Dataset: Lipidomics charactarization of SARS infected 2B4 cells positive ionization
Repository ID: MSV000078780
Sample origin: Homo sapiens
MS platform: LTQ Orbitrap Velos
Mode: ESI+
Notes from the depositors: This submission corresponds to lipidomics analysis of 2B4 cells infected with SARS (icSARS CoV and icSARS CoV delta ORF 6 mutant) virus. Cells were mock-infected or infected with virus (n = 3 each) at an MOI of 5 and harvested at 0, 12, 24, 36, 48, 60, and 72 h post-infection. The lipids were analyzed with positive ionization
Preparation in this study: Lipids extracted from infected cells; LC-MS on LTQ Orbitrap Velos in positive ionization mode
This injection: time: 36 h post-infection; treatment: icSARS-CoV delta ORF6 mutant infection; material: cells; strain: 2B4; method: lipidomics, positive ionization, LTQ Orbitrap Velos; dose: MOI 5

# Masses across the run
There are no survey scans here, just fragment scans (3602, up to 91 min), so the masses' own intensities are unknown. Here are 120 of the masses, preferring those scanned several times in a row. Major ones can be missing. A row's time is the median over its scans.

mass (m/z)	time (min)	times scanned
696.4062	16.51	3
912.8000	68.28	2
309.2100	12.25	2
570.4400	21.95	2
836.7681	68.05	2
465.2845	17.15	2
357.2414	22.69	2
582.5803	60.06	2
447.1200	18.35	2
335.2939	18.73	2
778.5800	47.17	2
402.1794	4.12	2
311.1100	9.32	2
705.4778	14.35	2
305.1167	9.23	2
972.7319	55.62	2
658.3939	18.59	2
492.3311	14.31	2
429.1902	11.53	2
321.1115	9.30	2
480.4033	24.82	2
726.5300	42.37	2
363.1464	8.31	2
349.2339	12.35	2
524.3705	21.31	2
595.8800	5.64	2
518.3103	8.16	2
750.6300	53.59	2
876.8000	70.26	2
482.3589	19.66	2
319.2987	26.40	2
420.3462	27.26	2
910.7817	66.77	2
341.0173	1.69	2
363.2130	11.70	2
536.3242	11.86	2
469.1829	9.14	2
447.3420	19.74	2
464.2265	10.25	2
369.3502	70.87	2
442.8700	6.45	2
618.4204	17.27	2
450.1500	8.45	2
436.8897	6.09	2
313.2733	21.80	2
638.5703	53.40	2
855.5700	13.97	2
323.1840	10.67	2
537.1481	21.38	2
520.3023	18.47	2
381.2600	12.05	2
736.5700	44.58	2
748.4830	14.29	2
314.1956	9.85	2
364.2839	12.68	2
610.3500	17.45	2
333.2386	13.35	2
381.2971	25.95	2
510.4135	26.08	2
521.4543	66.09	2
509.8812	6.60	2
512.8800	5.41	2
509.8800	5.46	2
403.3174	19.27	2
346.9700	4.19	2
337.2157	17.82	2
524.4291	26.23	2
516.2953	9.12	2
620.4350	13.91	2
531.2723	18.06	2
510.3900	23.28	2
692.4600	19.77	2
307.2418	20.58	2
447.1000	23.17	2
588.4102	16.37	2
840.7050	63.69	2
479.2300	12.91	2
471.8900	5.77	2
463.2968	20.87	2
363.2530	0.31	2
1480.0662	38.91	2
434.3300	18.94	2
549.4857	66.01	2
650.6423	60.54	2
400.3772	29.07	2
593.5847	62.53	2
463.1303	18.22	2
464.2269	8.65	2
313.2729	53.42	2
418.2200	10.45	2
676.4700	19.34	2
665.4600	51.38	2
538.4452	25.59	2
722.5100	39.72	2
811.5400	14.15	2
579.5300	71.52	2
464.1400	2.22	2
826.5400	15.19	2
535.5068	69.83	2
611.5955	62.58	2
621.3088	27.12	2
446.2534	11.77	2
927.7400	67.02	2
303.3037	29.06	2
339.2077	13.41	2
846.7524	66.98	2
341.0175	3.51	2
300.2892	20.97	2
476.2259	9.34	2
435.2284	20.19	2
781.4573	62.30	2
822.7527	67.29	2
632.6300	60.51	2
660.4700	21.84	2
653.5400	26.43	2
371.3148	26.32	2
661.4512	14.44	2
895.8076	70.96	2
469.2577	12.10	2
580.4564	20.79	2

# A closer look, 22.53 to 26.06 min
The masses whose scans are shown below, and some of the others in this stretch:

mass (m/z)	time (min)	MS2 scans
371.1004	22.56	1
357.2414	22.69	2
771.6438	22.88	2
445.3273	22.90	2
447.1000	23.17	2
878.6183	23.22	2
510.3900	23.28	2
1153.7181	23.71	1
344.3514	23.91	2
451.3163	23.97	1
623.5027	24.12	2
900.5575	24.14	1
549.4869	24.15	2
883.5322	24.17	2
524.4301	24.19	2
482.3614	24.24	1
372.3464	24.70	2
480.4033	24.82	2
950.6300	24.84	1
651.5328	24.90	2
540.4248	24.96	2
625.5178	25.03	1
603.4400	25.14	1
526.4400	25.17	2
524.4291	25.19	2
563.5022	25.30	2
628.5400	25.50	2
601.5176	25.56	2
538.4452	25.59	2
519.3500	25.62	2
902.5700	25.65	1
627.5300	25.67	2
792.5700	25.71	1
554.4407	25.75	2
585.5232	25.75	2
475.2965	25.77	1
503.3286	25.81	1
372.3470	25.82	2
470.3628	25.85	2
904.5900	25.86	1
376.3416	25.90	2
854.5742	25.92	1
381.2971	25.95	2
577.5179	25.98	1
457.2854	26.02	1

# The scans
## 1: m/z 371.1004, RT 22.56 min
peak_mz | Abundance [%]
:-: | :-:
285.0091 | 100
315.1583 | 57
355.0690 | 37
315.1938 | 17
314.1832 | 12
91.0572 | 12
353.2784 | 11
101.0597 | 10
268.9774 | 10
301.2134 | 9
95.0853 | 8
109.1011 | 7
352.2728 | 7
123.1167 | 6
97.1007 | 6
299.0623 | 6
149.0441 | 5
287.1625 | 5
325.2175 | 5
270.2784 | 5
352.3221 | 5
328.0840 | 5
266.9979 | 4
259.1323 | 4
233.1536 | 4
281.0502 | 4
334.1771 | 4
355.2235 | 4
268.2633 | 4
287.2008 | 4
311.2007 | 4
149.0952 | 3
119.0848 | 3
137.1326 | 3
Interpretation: Fragments with one fitting formula: 123.1167 C9H15+, 109.1011 C8H13+, 101.0597 C5H9O2+, 97.1007 C7H13+, 95.0853 C7H11+.

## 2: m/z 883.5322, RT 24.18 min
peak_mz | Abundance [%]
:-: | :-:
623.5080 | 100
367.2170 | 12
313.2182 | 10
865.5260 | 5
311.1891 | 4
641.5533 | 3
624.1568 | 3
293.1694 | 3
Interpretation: Probably PI 38:6, C47H79O13P, as [M+H]+. This ion alone may not settle the call. (p = 0.89).
Assigned peaks: 623.5080 C34H71O9+

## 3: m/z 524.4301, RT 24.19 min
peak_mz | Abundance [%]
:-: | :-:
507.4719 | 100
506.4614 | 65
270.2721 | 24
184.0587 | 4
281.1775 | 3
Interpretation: Best ion formula, uncertain: C31H58NO5+. This scan alone may not settle the call. Much of the strong signal is not assigned to this ion.

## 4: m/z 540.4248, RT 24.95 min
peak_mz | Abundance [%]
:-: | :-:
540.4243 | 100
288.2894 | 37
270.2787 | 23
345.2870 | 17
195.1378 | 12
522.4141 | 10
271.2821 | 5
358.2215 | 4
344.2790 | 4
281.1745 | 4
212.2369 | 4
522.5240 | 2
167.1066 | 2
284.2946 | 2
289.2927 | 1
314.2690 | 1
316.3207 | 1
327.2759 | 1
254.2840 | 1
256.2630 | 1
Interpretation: Best ion formula, uncertain: C31H58NO6+. (p = 0.78).
Assigned peaks: 540.4243 precursor | 522.4141 C31H56NO5+ (loss of H2O) | 358.2215 C18H32NO6+ | 344.2790 C19H38NO4+ | 288.2894 C17H38NO2+ | 284.2946 C18H38NO+ | 281.1745 C16H25O4+ | 270.2787 C17H36NO+ | 212.2369 C14H30N+ | 195.1378 C12H19O2+ | 167.1066 C10H15O2+

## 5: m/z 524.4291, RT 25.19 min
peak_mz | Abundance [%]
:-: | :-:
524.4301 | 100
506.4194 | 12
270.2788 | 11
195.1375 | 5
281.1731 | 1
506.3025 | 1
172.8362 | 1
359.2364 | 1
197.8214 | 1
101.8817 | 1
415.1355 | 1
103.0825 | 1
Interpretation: Best ion formula, uncertain: C31H58NO5+. (p = 0.60).
Assigned peaks: 524.4301 precursor | 506.4194 C31H56NO4+ (loss of H2O) | 281.1731 C16H25O4+ | 270.2788 C17H36NO+ | 195.1375 C12H19O2+

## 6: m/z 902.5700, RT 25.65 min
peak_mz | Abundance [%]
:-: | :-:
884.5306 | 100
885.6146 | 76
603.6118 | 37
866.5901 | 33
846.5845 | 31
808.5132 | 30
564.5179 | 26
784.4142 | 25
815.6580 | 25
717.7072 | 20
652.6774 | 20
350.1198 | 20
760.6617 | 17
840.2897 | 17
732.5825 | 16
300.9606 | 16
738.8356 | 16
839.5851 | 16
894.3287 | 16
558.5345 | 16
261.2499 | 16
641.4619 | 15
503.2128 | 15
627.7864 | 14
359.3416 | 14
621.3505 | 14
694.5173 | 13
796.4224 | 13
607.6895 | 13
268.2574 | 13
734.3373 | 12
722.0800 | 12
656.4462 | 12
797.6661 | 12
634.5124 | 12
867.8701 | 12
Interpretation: Best ion formula, uncertain: C47H85NO13P+. This scan alone may not settle the call.

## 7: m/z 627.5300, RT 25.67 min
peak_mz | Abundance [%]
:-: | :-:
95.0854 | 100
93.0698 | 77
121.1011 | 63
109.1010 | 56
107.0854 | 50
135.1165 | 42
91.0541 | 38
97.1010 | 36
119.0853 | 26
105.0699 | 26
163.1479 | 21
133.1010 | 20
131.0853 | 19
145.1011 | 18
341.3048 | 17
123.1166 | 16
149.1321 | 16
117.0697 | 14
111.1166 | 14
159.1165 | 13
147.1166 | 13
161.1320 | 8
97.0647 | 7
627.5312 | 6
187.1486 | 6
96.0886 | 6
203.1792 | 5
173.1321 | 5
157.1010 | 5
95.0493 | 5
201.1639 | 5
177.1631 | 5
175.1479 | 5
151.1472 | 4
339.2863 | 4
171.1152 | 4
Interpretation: Likely formula C41H72O5 ([M+H-H2O]+, ion C41H71O4+). (p = 0.94). Class: Glycerolipids.
Assigned peaks: 627.5312 precursor | 341.3048 C21H41O3+ | 203.1792 C15H23+ | 201.1639 C15H21+ | 187.1486 C14H19+ | 177.1631 C13H21+ | 175.1479 C13H19+ | 173.1321 C13H17+ | 163.1479 C12H19+ | 161.1320 C12H17+ | 159.1165 C12H15+ | 157.1010 C12H13+ | 151.1472 C11H19+ | 149.1321 C11H17+ | 147.1166 C11H15+ | 145.1011 C11H13+ | 135.1165 C10H15+ | 133.1010 C10H13+ | 131.0853 C10H11+ | 123.1166 C9H15+ | 121.1011 C9H13+ | 119.0853 C9H11+ | 117.0697 C9H9+ | 111.1166 C8H15+ | 109.1010 C8H13+ | 107.0854 C8H11+ | 105.0699 C8H9+ | 97.1010 C7H13+ | 97.0647 C6H9O+ | 95.0854 C7H11+ | 95.0493 C6H7O+ | 93.0698 C7H9+ | 91.0541 C7H7+

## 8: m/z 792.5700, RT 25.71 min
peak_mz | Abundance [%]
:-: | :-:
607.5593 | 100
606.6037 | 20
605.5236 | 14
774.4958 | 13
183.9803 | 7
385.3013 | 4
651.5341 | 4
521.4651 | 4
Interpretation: Best ion formula, uncertain: C42H83NO10P+. This scan alone may not settle the call. (p = 0.82).
Assigned peaks: 605.5236 C35H74O5P+

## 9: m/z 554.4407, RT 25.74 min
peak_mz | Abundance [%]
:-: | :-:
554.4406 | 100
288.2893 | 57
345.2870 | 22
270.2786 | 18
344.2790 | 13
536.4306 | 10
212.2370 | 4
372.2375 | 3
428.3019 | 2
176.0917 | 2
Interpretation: Best ion formula, uncertain: C32H60NO6+. (p = 0.82).
Assigned peaks: 554.4406 precursor | 536.4306 C32H58NO5+ (loss of H2O) | 372.2375 C19H34NO6+ | 344.2790 C19H38NO4+ | 288.2893 C17H38NO2+ | 270.2786 C17H36NO+ | 212.2370 C14H30N+

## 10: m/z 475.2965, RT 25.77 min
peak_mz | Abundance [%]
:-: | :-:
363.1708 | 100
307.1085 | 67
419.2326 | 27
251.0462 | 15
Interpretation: Likely formula C28H43O4P ([M+H]+, ion C28H44O4P+). (p = 0.99). Class: Organic phosphoric acids and derivatives.
Candidates for C28H43O4P [M+H]+, with the chance of each: bis(2,4-ditert-butylphenyl) hydrogen phosphate, CC(C)(C)c1ccc(OP(=O)(O)Oc2ccc(C(C)(C)C)cc2C(C)(C)C)c(C(C)(C)C)c1 (36%) | not listed (64%)
Assigned peaks: 419.2326 C24H36O4P+ (loss of C4H8) | 363.1708 C20H28O4P+ | 307.1085 C16H20O4P+ | 251.0462 C12H12O4P+

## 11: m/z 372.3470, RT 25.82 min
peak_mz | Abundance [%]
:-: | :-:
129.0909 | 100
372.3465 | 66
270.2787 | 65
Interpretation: Best ion formula, uncertain: C22H46NO3+. (p = 0.88).
Assigned peaks: 372.3465 precursor | 270.2787 C17H36NO+ | 129.0909 C7H13O2+

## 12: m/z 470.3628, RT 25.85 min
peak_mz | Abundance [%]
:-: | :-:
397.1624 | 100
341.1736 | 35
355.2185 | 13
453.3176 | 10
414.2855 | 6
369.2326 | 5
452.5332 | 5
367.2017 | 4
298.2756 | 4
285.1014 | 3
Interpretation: Best ion formula, uncertain: C30H48NO3+. This scan alone may not settle the call. Much of the strong signal is not assigned to this ion.

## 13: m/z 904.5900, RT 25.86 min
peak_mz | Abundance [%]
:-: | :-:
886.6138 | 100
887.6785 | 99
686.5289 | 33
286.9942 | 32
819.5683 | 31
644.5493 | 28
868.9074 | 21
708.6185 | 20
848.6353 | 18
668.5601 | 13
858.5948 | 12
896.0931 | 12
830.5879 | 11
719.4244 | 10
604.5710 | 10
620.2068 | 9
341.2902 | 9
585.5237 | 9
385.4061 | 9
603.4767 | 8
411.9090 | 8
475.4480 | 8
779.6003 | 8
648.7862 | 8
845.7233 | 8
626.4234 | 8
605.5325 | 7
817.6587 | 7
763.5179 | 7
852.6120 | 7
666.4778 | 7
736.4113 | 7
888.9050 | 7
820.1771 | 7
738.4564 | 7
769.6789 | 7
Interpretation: Best ion formula, uncertain: C47H87NO13P+.

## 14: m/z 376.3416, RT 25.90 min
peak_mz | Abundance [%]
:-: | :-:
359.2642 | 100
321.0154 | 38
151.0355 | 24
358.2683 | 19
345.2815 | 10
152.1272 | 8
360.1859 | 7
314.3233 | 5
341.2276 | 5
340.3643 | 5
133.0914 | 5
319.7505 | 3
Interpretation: Best ion formula, uncertain: C21H46NO4+. This scan alone may not settle the call. Much of the strong signal is not assigned to this ion.

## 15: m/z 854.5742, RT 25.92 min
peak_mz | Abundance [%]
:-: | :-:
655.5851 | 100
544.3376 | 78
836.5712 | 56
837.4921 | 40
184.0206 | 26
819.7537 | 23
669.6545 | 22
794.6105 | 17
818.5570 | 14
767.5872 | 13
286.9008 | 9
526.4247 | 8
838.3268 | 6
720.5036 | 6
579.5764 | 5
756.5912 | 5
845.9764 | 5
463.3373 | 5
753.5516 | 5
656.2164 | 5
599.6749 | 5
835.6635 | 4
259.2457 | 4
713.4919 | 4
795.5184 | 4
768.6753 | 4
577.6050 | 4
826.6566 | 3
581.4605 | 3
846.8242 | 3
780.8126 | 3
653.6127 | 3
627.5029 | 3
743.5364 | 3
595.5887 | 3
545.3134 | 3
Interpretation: Best ion formula, uncertain: C43H85NO13P+. This scan alone may not settle the call. (p = 0.72).
Assigned peaks: 818.5570 C43H81NO11P+ (loss of 2 H2O) | 753.5516 C43H77O10+ | 655.5851 C40H79O6+ | 526.4247 C27H61NO6P+ | 463.3373 C35H43+

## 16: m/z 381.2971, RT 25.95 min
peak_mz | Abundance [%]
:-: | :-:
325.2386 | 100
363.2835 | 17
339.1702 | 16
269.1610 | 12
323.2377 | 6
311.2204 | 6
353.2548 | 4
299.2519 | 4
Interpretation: Best ion formula, uncertain: C21H42NaO4+. This ion alone may not settle the call. Much of the strong signal is not assigned to this ion.

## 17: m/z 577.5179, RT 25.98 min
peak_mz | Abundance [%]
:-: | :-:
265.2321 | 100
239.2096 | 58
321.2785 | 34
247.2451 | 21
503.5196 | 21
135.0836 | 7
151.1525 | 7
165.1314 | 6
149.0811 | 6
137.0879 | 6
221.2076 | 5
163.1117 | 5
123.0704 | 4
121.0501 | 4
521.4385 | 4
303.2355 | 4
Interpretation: Best ion formula, uncertain: C37H69O4+.

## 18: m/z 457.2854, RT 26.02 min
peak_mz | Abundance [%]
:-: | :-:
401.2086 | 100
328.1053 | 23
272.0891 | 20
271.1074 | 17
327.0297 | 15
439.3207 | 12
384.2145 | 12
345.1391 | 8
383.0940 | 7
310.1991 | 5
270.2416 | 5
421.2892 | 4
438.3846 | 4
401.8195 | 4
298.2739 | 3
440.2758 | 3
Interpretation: Best ion formula, uncertain: C28H42O3P+. This ion alone may not settle the call.

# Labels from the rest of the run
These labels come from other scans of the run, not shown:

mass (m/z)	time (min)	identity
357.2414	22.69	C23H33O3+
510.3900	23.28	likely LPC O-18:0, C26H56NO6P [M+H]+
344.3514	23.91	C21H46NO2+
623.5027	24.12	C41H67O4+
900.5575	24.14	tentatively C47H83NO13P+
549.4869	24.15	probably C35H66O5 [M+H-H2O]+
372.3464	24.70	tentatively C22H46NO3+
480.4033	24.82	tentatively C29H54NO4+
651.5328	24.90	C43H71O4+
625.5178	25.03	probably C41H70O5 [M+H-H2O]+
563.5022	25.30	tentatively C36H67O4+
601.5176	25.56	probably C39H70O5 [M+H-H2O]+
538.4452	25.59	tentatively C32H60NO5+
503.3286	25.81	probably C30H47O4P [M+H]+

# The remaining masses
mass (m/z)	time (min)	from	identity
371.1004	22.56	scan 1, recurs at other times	unknown (perhaps background, or a peak's tail)
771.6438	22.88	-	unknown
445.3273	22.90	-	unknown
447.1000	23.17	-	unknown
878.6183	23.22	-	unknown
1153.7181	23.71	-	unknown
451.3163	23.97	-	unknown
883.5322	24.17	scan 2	likely PI 38:6, C47H79O13P [M+H]+
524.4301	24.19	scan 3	tentatively C31H58NO5+ (the spectrum may be mixed)
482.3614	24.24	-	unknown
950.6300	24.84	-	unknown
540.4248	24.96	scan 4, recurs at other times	tentatively C31H58NO6+ (perhaps background, or a peak's tail)
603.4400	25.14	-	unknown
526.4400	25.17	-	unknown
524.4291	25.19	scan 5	tentatively C31H58NO5+
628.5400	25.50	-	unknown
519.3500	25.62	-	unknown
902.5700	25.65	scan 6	tentatively C47H85NO13P+
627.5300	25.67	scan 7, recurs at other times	probably C41H72O5 [M+H-H2O]+ (perhaps background, or a peak's tail)
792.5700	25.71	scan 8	tentatively C42H83NO10P+
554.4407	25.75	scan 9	tentatively C32H60NO6+
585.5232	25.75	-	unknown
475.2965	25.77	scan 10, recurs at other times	probably C28H43O4P [M+H]+ (perhaps background, or a peak's tail)
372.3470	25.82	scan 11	tentatively C22H46NO3+
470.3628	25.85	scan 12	tentatively C30H48NO3+ (the spectrum may be mixed)
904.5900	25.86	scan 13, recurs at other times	tentatively C47H87NO13P+ (perhaps background, or a peak's tail)
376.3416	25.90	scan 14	tentatively C21H46NO4+ (the spectrum may be mixed)
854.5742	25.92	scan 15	tentatively C43H85NO13P+
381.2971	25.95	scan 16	tentatively C21H42NaO4+ (the spectrum may be mixed)
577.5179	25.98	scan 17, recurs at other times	tentatively C37H69O4+ (perhaps background, or a peak's tail)
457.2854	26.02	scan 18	tentatively C28H42O3P+